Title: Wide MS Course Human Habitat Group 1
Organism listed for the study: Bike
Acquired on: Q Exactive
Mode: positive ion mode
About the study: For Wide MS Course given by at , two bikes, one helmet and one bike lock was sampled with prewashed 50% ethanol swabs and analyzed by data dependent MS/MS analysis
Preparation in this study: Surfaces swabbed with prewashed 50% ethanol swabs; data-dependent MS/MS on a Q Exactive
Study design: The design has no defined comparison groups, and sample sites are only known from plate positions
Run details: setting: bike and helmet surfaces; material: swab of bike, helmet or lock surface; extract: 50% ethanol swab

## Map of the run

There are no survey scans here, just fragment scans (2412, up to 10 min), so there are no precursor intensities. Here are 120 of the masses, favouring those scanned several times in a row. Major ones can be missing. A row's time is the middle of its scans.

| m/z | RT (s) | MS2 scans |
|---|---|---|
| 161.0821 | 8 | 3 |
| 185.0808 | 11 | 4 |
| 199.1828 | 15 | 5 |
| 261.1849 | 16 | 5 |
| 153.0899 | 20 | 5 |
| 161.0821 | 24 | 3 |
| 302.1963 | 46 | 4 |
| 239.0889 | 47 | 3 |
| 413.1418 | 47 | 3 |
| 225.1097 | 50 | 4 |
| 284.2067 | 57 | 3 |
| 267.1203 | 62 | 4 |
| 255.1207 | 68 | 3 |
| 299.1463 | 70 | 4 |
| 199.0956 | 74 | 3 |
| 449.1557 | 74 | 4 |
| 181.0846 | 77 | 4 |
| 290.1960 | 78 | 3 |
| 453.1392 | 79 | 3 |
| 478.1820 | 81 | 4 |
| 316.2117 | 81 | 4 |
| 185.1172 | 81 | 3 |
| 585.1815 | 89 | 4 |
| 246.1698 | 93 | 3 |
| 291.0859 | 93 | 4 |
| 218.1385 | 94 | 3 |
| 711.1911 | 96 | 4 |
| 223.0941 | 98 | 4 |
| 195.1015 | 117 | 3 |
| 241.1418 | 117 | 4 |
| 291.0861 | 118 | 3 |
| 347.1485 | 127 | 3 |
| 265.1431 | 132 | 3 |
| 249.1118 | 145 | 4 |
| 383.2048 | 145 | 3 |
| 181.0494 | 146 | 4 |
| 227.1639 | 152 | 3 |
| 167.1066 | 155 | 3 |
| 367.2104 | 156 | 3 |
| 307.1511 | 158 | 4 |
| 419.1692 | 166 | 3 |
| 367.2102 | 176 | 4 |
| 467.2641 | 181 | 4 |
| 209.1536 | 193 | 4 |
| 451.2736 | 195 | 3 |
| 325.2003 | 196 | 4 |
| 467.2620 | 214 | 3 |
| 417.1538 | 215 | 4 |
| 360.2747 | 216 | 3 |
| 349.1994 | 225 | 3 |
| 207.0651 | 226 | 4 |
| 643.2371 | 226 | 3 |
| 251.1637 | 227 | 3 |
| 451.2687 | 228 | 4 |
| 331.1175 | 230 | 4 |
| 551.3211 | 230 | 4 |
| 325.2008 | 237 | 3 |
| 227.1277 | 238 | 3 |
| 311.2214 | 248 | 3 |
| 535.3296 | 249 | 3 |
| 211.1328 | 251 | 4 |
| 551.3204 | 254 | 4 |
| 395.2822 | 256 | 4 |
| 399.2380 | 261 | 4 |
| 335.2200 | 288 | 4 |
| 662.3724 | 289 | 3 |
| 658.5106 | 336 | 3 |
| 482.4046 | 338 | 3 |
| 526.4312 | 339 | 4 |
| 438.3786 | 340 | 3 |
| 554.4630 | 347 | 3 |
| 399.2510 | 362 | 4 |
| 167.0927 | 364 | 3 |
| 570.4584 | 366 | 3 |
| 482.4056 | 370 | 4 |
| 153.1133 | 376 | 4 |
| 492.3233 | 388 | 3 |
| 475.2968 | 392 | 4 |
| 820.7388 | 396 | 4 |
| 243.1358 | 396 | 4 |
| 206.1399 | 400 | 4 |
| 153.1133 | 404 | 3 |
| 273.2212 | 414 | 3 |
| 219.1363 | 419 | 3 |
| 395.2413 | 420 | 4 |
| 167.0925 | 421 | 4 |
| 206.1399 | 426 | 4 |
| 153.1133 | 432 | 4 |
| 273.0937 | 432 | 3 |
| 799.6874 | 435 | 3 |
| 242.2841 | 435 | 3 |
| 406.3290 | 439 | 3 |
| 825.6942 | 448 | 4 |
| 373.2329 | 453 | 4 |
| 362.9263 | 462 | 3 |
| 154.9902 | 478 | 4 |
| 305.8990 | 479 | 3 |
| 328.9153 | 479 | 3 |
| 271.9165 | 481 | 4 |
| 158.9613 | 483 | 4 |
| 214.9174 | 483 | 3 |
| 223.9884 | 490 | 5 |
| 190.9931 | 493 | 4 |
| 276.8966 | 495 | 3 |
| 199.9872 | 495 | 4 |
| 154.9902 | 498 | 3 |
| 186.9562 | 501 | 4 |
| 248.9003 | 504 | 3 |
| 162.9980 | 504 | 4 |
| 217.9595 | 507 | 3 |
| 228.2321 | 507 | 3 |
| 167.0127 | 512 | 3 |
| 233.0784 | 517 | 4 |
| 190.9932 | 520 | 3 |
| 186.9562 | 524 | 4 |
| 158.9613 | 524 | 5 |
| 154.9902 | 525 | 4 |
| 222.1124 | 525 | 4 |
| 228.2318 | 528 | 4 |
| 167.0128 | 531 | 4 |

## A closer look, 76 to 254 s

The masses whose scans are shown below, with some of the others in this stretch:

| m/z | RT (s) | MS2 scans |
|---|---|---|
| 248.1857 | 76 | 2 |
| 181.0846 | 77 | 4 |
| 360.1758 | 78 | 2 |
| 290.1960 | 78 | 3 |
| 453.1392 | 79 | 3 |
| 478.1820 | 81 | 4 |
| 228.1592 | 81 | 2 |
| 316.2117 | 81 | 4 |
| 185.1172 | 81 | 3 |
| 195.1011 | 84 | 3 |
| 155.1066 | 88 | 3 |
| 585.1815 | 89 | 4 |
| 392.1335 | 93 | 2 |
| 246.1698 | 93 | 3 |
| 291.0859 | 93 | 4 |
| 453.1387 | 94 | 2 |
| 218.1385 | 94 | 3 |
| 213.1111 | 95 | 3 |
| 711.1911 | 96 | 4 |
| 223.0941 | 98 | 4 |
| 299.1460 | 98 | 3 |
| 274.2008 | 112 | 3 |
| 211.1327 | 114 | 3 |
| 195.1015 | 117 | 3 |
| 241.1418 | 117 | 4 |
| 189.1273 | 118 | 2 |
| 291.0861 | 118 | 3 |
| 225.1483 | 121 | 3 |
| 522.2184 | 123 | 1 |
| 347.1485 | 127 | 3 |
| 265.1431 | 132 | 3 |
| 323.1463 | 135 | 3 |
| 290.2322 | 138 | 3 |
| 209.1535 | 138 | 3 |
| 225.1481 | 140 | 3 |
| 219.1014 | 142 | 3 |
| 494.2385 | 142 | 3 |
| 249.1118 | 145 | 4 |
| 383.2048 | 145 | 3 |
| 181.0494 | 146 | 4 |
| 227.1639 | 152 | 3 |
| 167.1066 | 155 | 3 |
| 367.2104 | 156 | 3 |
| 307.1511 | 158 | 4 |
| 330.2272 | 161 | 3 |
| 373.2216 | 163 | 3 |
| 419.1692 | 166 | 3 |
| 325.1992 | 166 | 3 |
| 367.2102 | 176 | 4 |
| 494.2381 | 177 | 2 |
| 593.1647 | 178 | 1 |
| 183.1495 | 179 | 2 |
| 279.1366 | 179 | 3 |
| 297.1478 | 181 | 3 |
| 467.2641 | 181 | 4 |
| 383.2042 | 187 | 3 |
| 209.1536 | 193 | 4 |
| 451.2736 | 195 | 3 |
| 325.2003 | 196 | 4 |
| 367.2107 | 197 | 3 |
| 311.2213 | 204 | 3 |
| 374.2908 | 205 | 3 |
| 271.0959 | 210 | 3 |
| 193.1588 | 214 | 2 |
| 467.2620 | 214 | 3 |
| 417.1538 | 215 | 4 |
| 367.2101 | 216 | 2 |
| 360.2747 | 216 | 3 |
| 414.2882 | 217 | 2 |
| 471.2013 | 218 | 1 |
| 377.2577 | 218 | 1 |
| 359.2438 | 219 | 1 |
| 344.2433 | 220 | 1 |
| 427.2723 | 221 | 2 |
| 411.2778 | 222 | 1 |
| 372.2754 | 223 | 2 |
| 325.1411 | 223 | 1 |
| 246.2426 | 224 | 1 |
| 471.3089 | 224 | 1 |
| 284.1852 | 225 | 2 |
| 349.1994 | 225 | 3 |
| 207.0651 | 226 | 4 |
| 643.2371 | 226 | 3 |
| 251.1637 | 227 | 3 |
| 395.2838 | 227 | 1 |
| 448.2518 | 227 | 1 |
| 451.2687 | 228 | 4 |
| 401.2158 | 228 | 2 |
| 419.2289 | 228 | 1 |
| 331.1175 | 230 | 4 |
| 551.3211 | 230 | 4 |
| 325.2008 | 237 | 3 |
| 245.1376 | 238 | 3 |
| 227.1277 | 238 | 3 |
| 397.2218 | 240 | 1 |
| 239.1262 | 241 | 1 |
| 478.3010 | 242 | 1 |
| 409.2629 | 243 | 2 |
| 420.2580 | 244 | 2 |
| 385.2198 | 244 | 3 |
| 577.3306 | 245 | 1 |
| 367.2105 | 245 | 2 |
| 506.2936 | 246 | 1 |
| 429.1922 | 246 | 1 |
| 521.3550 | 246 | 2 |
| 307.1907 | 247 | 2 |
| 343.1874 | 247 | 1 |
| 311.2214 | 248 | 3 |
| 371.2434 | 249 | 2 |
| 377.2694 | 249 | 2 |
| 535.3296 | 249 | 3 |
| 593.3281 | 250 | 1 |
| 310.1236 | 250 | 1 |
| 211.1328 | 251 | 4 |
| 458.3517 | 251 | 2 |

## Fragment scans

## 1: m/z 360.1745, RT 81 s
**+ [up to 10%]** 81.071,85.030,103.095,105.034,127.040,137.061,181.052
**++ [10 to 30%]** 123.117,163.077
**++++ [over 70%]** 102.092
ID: Small ions: 123.117 C9H15+, 102.092 C5H12NO+.

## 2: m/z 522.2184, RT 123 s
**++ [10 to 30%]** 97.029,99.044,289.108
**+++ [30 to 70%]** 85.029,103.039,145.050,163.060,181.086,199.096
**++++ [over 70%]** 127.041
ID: Ion C22H36NO13+, likely [M+NH4]+ of C22H32O13; structure open.
Peak assignments: 199.096 = C10H15O4+; 181.086 = C10H13O3+; 163.060 = C6H11O5+; 145.050 = C6H9O4+; 103.039 = C4H7O3+; 99.044 = C5H7O2+; 97.029 = C5H5O2+; 85.029 = C4H5O2+

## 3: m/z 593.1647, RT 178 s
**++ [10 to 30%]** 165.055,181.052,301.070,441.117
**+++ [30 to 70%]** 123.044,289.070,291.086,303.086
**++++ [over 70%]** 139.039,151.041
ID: Ion C31H29O12+, likely [M+H]+ of C31H28O12; structure open. Likely class: Flavonoids.
Candidates for C31H28O12 [M+H]+, with the chance of each: 8,8'-Methylenebiscatechin, Oc1ccc(C2Oc3c(Cc4c(O)cc(O)c5c4OC(c4ccc(O)c(O)c4)C(O)C5)c(O)cc(O)c3CC2O)cc1O 0.10; Oc1ccc(C2Oc3cc(O)c(Cc4c(O)cc(O)c5c4OC(c4ccc(O)c(O)c4)C(O)C5)c(O)c3CC2O)cc1O 0.09; Oc1ccc(C2Oc3cc(O)c(Cc4c(O)cc5c(c4O)CC(O)C(c4ccc(O)c(O)c4)O5)c(O)c3CC2O)cc1O 0.08; something else 0.73
Peak assignments: 441.117 = C23H21O9+; 303.086 = C16H15O6+; 301.070 = C16H13O6+; 291.086 = C15H15O6+; 289.070 = C15H13O6+; 165.055 = C9H9O3+; 139.039 = C7H7O3+; 123.044 = C7H7O2+

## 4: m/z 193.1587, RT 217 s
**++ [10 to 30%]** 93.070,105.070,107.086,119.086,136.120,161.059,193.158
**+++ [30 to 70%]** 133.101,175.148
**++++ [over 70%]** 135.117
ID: Ion C13H21O+, likely [M+H]+ of C13H20O; structure open.
Candidates for C13H20O [M+H]+, with the chance of each: Ionone, CC(=O)C=CC1C(C)=CCCC1(C)C 0.10; 1-(3-methyl-6-prop-1-en-2-ylcyclohex-2-en-1-yl)propan-2-one, C=C(C)C1CCC(C)=CC1CC(C)=O 0.05; pseudoionone, CC(=O)C=CC=C(C)CCC=C(C)C 0.04; something else 0.81
Peak assignments: 193.158 = precursor; 175.148 = C13H19+; 135.117 = C10H15+; 133.101 = C10H13+; 119.086 = C9H11+; 107.086 = C8H11+; 105.070 = C8H9+; 93.070 = C7H9+

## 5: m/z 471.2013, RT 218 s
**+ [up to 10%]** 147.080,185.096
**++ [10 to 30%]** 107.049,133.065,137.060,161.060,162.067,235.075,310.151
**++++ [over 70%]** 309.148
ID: Best ion formula, uncertain: C26H31O8+.
Peak assignments: 309.148 = C20H21O3+; 235.075 = C16H11O2+; 185.096 = C13H13O+; 162.067 = C10H10O2+•; 161.060 = C10H9O2+; 147.080 = C10H11O+; 137.060 = C8H9O2+; 133.065 = C9H9O+; 107.049 = C7H7O+

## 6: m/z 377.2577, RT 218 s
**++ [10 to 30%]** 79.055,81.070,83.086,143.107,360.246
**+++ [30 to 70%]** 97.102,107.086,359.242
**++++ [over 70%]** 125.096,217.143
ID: Small ions: 143.107 C8H15O2+, 107.086 C8H11+, 97.102 C7H13+, 83.086 C6H11+, 81.070 C6H9+, 79.055 C6H7+.

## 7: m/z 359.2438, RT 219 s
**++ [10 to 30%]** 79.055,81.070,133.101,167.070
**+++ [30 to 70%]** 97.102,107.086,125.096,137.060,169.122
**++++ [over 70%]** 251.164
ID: Candidate ion formulas, none certain: C20H31N4O2+ 0.15; C19H35O6+ 0.09. Small ions: 133.101 C10H13+, 107.086 C8H11+, 97.102 C7H13+, 81.070 C6H9+, 79.055 C6H7+.

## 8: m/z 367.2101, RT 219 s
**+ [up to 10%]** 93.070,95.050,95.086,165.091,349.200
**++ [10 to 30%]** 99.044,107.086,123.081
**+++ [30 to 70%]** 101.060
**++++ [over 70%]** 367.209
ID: Candidate ion formulas, none certain: C20H31O6+ 0.86. If C20H31O6+: fragment formulas: 349.200 C20H29O5+, 165.091 C10H13O2+, 107.086 C8H11+, 101.060 C5H9O2+, 99.044 C5H7O2+, 95.086 C7H11+, 95.050 C6H7O+, 93.070 C7H9+. Mass differences fit H2O to 349.200.

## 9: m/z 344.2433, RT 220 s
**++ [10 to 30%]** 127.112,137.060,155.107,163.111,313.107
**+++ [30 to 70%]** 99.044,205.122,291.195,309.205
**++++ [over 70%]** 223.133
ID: Ion C18H34NO5+, likely [M+NH4]+ of C18H30O5; structure open.
Peak assignments: 309.205 = C18H29O4+; 291.195 = C18H27O3+; 163.111 = C11H15O+; 155.107 = C9H15O2+; 137.060 = C8H9O2+; 127.112 = C8H15O+; 99.044 = C5H7O2+

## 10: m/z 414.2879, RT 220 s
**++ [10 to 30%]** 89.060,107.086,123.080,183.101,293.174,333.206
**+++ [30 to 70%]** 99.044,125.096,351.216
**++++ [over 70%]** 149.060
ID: Small ions: 107.086 C8H11+, 99.044 C5H7O2+, 89.060 C4H9O2+.

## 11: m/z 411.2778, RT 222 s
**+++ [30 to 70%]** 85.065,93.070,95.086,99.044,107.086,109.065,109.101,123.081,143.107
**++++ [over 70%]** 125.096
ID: Small ions: 143.107 C8H15O2+, 109.101 C8H13+, 109.065 C7H9O+, 107.086 C8H11+, 99.044 C5H7O2+, 95.086 C7H11+, 93.070 C7H9+, 85.065 C5H9O+.

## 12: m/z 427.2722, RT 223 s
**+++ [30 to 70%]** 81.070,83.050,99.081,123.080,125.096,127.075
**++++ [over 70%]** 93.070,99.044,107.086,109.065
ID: Small ions: 127.075 C7H11O2+, 109.065 C7H9O+, 107.086 C8H11+, 99.081 C6H11O+, 99.044 C5H7O2+, 93.070 C7H9+, 83.050 C5H7O+, 81.070 C6H9+.

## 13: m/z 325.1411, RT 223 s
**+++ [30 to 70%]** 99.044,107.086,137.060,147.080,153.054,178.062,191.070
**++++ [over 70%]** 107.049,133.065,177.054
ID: Candidate ion formulas, none certain: C13H26O7P+ 0.58. Top candidate: [M+H]+ of C13H25O7P. If C13H26O7P+: assigned ions: 191.070 C11H11O3+, 177.054 C10H9O3+, 153.054 C8H9O3+, 147.080 C10H11O+, 137.060 C8H9O2+, 133.065 C9H9O+, 107.086 C8H11+, 107.049 C7H7O+, 99.044 C5H7O2+.

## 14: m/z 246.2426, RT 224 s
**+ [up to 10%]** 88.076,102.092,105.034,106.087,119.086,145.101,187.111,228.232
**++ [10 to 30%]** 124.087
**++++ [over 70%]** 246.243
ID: Composition C14H32NO2+; not identified further.
Peak assignments: 246.243 = precursor; 228.232 = C14H30NO+

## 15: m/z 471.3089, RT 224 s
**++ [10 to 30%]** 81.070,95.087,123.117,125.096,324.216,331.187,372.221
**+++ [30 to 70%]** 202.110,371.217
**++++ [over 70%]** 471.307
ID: Small ions: 123.117 C9H15+, 81.070 C6H9+.

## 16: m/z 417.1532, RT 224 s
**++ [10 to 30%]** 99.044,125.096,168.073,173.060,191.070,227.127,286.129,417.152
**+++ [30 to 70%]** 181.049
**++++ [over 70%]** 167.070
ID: Best ion formula, uncertain: C22H25O8+. A better scan would help confirm this.
Peak assignments: 417.152 = precursor; 227.127 = C12H19O4+; 191.070 = C11H11O3+; 181.049 = C9H9O4+; 173.060 = C11H9O2+; 167.070 = C9H11O3+; 99.044 = C5H7O2+

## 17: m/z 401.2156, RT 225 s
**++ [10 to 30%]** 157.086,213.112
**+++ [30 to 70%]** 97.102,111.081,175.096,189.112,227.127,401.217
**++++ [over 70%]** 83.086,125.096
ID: Best ion formula, uncertain: C20H33O8+.
Peak assignments: 401.217 = precursor; 227.127 = C12H19O4+; 213.112 = C11H17O4+; 189.112 = C9H17O4+; 175.096 = C8H15O4+; 157.086 = C8H13O3+; 111.081 = C7H11O+; 97.102 = C7H13+; 83.086 = C6H11+

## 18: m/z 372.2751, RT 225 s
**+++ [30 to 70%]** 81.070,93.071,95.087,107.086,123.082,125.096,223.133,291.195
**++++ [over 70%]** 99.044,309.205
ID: Candidate ion formulas, none certain: C20H38NO5+ 0.18. Small ions: 107.086 C8H11+, 99.044 C5H7O2+, 81.070 C6H9+.

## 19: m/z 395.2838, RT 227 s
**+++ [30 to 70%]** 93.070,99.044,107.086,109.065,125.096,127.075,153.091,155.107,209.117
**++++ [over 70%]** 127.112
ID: Small ions: 155.107 C9H15O2+, 127.112 C8H15O+, 127.075 C7H11O2+, 109.065 C7H9O+, 107.086 C8H11+, 99.044 C5H7O2+, 93.070 C7H9+.

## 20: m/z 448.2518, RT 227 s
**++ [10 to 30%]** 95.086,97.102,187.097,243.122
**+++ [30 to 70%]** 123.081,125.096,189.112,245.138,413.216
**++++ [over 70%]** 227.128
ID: Best ion formula, uncertain: C21H38NO9+.
Peak assignments: 413.216 = C21H33O8+; 245.138 = C12H21O5+; 243.122 = C12H19O5+; 227.128 = C12H19O4+; 189.112 = C9H17O4+; 187.097 = C9H15O4+; 97.102 = C7H13+; 95.086 = C7H11+

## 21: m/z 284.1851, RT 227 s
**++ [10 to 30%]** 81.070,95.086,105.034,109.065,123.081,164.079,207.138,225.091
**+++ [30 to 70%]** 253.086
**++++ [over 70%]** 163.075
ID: Best ion formula, uncertain: C15H26NO4+.
Peak assignments: 207.138 = C13H19O2+; 109.065 = C7H9O+; 105.034 = C7H5O+; 95.086 = C7H11+; 81.070 = C6H9+

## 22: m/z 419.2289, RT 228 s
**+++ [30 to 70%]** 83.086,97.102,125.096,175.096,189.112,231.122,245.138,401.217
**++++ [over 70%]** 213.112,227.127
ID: Best ion formula, uncertain: C20H35O9+.
Peak assignments: 401.217 = C20H33O8+; 245.138 = C12H21O5+; 231.122 = C11H19O5+; 227.127 = C12H19O4+; 213.112 = C11H17O4+; 189.112 = C9H17O4+; 175.096 = C8H15O4+; 97.102 = C7H13+; 83.086 = C6H11+

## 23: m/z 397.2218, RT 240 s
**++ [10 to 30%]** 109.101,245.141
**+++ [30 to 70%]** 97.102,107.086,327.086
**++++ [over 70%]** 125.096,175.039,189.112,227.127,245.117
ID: Small ions: 109.101 C8H13+, 107.086 C8H11+, 97.102 C7H13+.

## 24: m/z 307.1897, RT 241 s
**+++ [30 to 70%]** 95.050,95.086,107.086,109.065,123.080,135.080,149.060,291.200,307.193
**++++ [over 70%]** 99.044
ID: Small ions: 109.065 C7H9O+, 107.086 C8H11+, 99.044 C5H7O2+, 95.086 C7H11+.

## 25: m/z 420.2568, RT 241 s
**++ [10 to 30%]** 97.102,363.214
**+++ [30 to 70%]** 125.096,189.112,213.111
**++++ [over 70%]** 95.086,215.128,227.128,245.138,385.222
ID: Best ion formula, uncertain: C20H38NO8+.
Peak assignments: 385.222 = C20H33O7+; 245.138 = C12H21O5+; 227.128 = C12H19O4+; 215.128 = C11H19O4+; 213.111 = C11H17O4+; 189.112 = C9H17O4+; 97.102 = C7H13+; 95.086 = C7H11+

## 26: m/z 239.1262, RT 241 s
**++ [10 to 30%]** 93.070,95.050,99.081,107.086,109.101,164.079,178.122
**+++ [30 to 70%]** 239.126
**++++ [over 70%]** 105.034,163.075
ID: Small ions: 109.101 C8H13+, 107.086 C8H11+, 99.081 C6H11O+.

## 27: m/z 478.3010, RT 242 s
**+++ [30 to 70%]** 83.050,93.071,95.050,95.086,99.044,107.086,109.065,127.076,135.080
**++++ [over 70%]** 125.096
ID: Best ion formula, uncertain: C23H44NO9+.
Peak assignments: 127.076 = C7H11O2+; 109.065 = C7H9O+; 107.086 = C8H11+; 99.044 = C5H7O2+; 95.086 = C7H11+; 95.050 = C6H7O+; 83.050 = C5H7O+

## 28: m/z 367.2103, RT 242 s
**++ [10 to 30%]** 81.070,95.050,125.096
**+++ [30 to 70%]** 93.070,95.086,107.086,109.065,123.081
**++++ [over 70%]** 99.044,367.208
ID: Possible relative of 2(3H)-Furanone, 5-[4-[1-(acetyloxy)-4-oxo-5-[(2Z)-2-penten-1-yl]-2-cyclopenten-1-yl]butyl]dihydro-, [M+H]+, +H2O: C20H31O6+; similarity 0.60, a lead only. Candidate ion formulas, none certain: C20H31O6+ 0.41. Small ions: 109.065 C7H9O+, 107.086 C8H11+, 99.044 C5H7O2+, 95.086 C7H11+, 95.050 C6H7O+, 93.070 C7H9+, 81.070 C6H9+.

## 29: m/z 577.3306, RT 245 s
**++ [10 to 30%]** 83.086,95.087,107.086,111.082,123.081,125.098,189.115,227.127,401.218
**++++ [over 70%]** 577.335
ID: Small ions: 107.086 C8H11+, 83.086 C6H11+.

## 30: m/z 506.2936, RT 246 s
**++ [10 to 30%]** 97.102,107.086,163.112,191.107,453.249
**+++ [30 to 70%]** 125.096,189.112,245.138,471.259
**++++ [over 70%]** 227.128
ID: Best ion formula, uncertain: C24H44NO10+.
Peak assignments: 471.259 = C24H39O9+; 453.249 = C24H37O8+; 245.138 = C12H21O5+; 227.128 = C12H19O4+; 191.107 = C12H15O2+; 189.112 = C9H17O4+; 163.112 = C11H15O+; 107.086 = C8H11+; 97.102 = C7H13+

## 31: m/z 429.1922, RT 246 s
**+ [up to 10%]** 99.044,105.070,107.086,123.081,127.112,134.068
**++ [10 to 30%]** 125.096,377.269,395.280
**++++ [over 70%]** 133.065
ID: Small ions: 127.112 C8H15O+, 107.086 C8H11+, 105.070 C8H9+, 99.044 C5H7O2+.

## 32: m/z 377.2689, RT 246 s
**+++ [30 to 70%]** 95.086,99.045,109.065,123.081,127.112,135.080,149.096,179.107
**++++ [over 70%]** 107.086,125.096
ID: Best ion formula, uncertain: C23H37O4+. A better scan would help confirm this.
Peak assignments: 179.107 = C11H15O2+; 127.112 = C8H15O+; 109.065 = C7H9O+; 107.086 = C8H11+; 99.045 = C5H7O2+; 95.086 = C7H11+

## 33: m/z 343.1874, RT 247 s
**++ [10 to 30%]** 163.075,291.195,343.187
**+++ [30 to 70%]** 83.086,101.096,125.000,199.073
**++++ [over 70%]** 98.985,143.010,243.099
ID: Tentatively bis(2-butoxyethyl) 2-hydroxyethyl phosphate, CCCCOCCOP(=O)(OCCO)OCCOCCCC (C14H31O7P, [M+H]+). Likely class: Organic phosphoric acids and derivatives.
Candidates for C14H31O7P [M+H]+, with the chance of each: bis(2-butoxyethyl) 2-hydroxyethyl phosphate, CCCCOCCOP(=O)(OCCO)OCCOCCCC 0.59; CCCCOCCOCCOP(=O)(O)OCCOCCCC (in silico) 0.05; something else 0.36
Peak assignments: 343.187 = precursor; 243.099 = C8H20O6P+; 199.073 = C6H16O5P+; 163.075 = C10H11O2+; 143.010 = C2H8O5P+; 125.000 = C2H6O4P+; 101.096 = C6H13O+; 98.985 = H4O4P+; 83.086 = C6H11+

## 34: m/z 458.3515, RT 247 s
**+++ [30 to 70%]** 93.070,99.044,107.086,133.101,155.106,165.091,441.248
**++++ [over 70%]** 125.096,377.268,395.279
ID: Small ions: 155.106 C9H15O2+, 133.101 C10H13+, 107.086 C8H11+, 99.044 C5H7O2+, 93.070 C7H9+.

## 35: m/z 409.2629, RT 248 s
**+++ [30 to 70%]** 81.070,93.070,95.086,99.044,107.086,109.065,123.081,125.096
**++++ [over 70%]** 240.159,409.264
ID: Small ions: 109.065 C7H9O+, 107.086 C8H11+, 99.044 C5H7O2+, 95.086 C7H11+, 93.070 C7H9+, 81.070 C6H9+.

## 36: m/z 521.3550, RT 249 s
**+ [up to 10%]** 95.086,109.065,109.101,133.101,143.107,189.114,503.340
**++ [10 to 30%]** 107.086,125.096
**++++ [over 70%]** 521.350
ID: Small ions: 143.107 C8H15O2+, 133.101 C10H13+, 109.101 C8H13+, 109.065 C7H9O+, 107.086 C8H11+, 95.086 C7H11+.

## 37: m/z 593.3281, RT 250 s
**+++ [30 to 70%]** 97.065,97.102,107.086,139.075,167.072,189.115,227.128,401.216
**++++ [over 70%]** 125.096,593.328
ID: Small ions: 107.086 C8H11+, 97.102 C7H13+, 97.065 C6H9O+.

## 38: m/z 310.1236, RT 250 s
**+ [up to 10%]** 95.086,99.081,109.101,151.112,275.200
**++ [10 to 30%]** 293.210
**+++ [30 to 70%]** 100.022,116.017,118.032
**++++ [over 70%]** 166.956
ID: Small ions: 151.112 C10H15O+, 109.101 C8H13+, 99.081 C6H11O+, 95.086 C7H11+.

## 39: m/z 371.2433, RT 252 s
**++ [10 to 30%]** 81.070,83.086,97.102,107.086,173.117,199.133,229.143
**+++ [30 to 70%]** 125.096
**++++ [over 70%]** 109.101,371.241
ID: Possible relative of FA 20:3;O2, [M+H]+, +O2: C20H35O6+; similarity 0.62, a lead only. Candidate ion formulas, none certain: C20H35O6+ 0.85; C21H31N4O2+ 0.15. Top candidate: [M+H]+ of C20H34O6. If C20H35O6+: fragment formulas: 229.143 C12H21O4+, 199.133 C11H19O3+, 173.117 C9H17O3+, 109.101 C8H13+, 107.086 C8H11+, 97.102 C7H13+, 83.086 C6H11+, 81.070 C6H9+.

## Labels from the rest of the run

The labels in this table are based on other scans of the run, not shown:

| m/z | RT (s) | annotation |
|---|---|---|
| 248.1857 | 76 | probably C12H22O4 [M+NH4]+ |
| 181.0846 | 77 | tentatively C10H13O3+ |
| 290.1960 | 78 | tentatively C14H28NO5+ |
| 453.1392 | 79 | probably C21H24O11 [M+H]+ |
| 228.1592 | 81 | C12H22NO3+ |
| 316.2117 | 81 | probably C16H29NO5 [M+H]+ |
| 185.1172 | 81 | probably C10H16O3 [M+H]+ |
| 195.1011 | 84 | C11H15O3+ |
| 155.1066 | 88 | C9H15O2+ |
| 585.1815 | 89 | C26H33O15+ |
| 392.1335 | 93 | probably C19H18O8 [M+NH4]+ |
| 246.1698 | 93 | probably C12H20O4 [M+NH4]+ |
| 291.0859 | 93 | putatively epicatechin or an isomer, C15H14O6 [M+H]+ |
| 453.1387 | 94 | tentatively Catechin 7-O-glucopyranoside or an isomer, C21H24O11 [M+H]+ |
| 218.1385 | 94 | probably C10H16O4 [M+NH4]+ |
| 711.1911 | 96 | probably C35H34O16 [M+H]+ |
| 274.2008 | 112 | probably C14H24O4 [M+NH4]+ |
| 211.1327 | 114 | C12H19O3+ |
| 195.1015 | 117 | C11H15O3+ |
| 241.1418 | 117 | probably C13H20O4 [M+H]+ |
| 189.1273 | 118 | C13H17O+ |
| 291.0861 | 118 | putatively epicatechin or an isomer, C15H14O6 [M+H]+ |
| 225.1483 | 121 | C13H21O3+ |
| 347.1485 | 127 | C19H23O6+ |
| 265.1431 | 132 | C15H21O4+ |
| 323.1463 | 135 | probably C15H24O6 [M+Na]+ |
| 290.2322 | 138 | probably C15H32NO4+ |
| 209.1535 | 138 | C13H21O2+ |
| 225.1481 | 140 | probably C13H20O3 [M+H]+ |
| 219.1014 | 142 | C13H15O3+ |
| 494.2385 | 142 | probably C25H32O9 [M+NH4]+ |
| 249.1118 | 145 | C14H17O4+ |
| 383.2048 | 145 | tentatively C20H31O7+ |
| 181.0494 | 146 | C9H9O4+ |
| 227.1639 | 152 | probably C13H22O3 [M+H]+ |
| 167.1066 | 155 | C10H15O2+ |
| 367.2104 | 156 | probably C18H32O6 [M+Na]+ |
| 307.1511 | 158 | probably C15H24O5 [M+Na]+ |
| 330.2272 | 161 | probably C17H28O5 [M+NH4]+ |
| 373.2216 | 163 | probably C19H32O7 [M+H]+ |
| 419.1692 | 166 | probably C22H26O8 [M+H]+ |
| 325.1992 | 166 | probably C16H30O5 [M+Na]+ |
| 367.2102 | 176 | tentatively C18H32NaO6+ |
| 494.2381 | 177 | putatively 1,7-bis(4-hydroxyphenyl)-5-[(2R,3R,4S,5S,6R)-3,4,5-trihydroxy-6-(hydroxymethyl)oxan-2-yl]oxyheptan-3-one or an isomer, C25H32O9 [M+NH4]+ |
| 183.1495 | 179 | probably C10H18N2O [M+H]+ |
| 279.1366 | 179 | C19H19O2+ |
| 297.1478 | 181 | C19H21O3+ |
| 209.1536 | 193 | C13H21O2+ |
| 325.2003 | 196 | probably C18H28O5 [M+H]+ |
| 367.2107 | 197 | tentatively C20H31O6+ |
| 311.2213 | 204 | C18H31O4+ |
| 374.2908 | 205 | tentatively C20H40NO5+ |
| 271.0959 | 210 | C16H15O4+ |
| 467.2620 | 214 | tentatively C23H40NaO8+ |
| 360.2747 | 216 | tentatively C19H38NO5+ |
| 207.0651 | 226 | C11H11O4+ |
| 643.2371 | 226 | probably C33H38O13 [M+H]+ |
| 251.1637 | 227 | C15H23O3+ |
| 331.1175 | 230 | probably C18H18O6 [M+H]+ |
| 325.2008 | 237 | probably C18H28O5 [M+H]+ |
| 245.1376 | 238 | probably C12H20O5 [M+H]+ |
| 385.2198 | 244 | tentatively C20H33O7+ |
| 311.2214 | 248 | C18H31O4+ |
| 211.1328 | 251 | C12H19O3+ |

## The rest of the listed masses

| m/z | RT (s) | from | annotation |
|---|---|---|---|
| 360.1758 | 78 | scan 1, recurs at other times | unknown (perhaps background, or a peak's tail) |
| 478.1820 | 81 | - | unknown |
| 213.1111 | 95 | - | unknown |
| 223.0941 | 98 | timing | probably [M+Na]+ of the molecule that gives 218.1385 (C10H16O4) |
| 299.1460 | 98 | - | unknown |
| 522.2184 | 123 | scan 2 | probably C22H32O13 [M+NH4]+ |
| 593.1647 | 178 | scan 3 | probably C31H28O12 [M+H]+ |
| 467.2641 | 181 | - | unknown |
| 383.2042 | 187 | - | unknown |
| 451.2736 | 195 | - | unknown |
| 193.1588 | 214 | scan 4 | probably C13H20O [M+H]+ |
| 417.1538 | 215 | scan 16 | tentatively C22H25O8+ |
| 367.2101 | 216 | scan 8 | unknown |
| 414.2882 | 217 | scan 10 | unknown |
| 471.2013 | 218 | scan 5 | tentatively C26H31O8+ |
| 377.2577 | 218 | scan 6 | unknown |
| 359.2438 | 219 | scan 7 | unknown |
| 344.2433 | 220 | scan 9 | probably C18H30O5 [M+NH4]+ |
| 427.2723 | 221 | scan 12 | unknown |
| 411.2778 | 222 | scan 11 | unknown |
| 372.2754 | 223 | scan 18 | unknown |
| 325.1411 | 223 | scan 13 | unknown |
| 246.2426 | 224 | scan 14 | C14H32NO2+ |
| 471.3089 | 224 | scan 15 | unknown |
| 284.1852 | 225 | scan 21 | tentatively C15H26NO4+ |
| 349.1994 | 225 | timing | probably [M+Na]+ of the molecule that gives 344.2433 (C18H30O5) |
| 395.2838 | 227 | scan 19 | unknown |
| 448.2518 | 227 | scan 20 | tentatively C21H38NO9+ |
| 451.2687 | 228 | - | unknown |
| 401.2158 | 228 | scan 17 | tentatively C20H33O8+ |
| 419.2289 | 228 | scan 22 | tentatively C20H35O9+ |
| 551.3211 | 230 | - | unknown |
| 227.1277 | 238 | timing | probably [M+H-H2O]+ of the molecule that gives 245.1376 (C12H20O5) |
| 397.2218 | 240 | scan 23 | unknown |
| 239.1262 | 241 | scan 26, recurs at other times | unknown (perhaps background, or a peak's tail) |
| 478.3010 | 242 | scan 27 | tentatively C23H44NO9+ |
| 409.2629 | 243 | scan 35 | unknown |
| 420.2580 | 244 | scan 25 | tentatively C20H38NO8+ |
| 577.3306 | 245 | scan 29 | unknown |
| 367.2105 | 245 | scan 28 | unknown |
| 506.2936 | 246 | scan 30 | tentatively C24H44NO10+ |
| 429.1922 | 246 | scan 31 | unknown |
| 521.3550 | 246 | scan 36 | unknown |
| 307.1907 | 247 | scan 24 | unknown |
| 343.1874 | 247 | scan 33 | tentatively bis(2-butoxyethyl) 2-hydroxyethyl phosphate, C14H31O7P [M+H]+, usually a lab contaminant |
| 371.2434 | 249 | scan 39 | unknown |
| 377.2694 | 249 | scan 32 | tentatively C23H37O4+ |
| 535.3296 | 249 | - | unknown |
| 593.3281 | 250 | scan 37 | unknown |
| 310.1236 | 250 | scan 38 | unknown |
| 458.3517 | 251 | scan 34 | unknown |

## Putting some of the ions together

- At 94 s, 2 masses probably come from one molecule, C10H16O4: 218.1385 [M+NH4]+ and 223.0941 [M+Na]+.
- At 220 s, 2 masses probably come from one molecule, C18H30O5: 344.2433 [M+NH4]+ and 349.1994 [M+Na]+.
- At 238 s, 2 masses probably come from one molecule, C12H20O5: 245.1376 [M+H]+ and 227.1277 [M+H-H2O]+.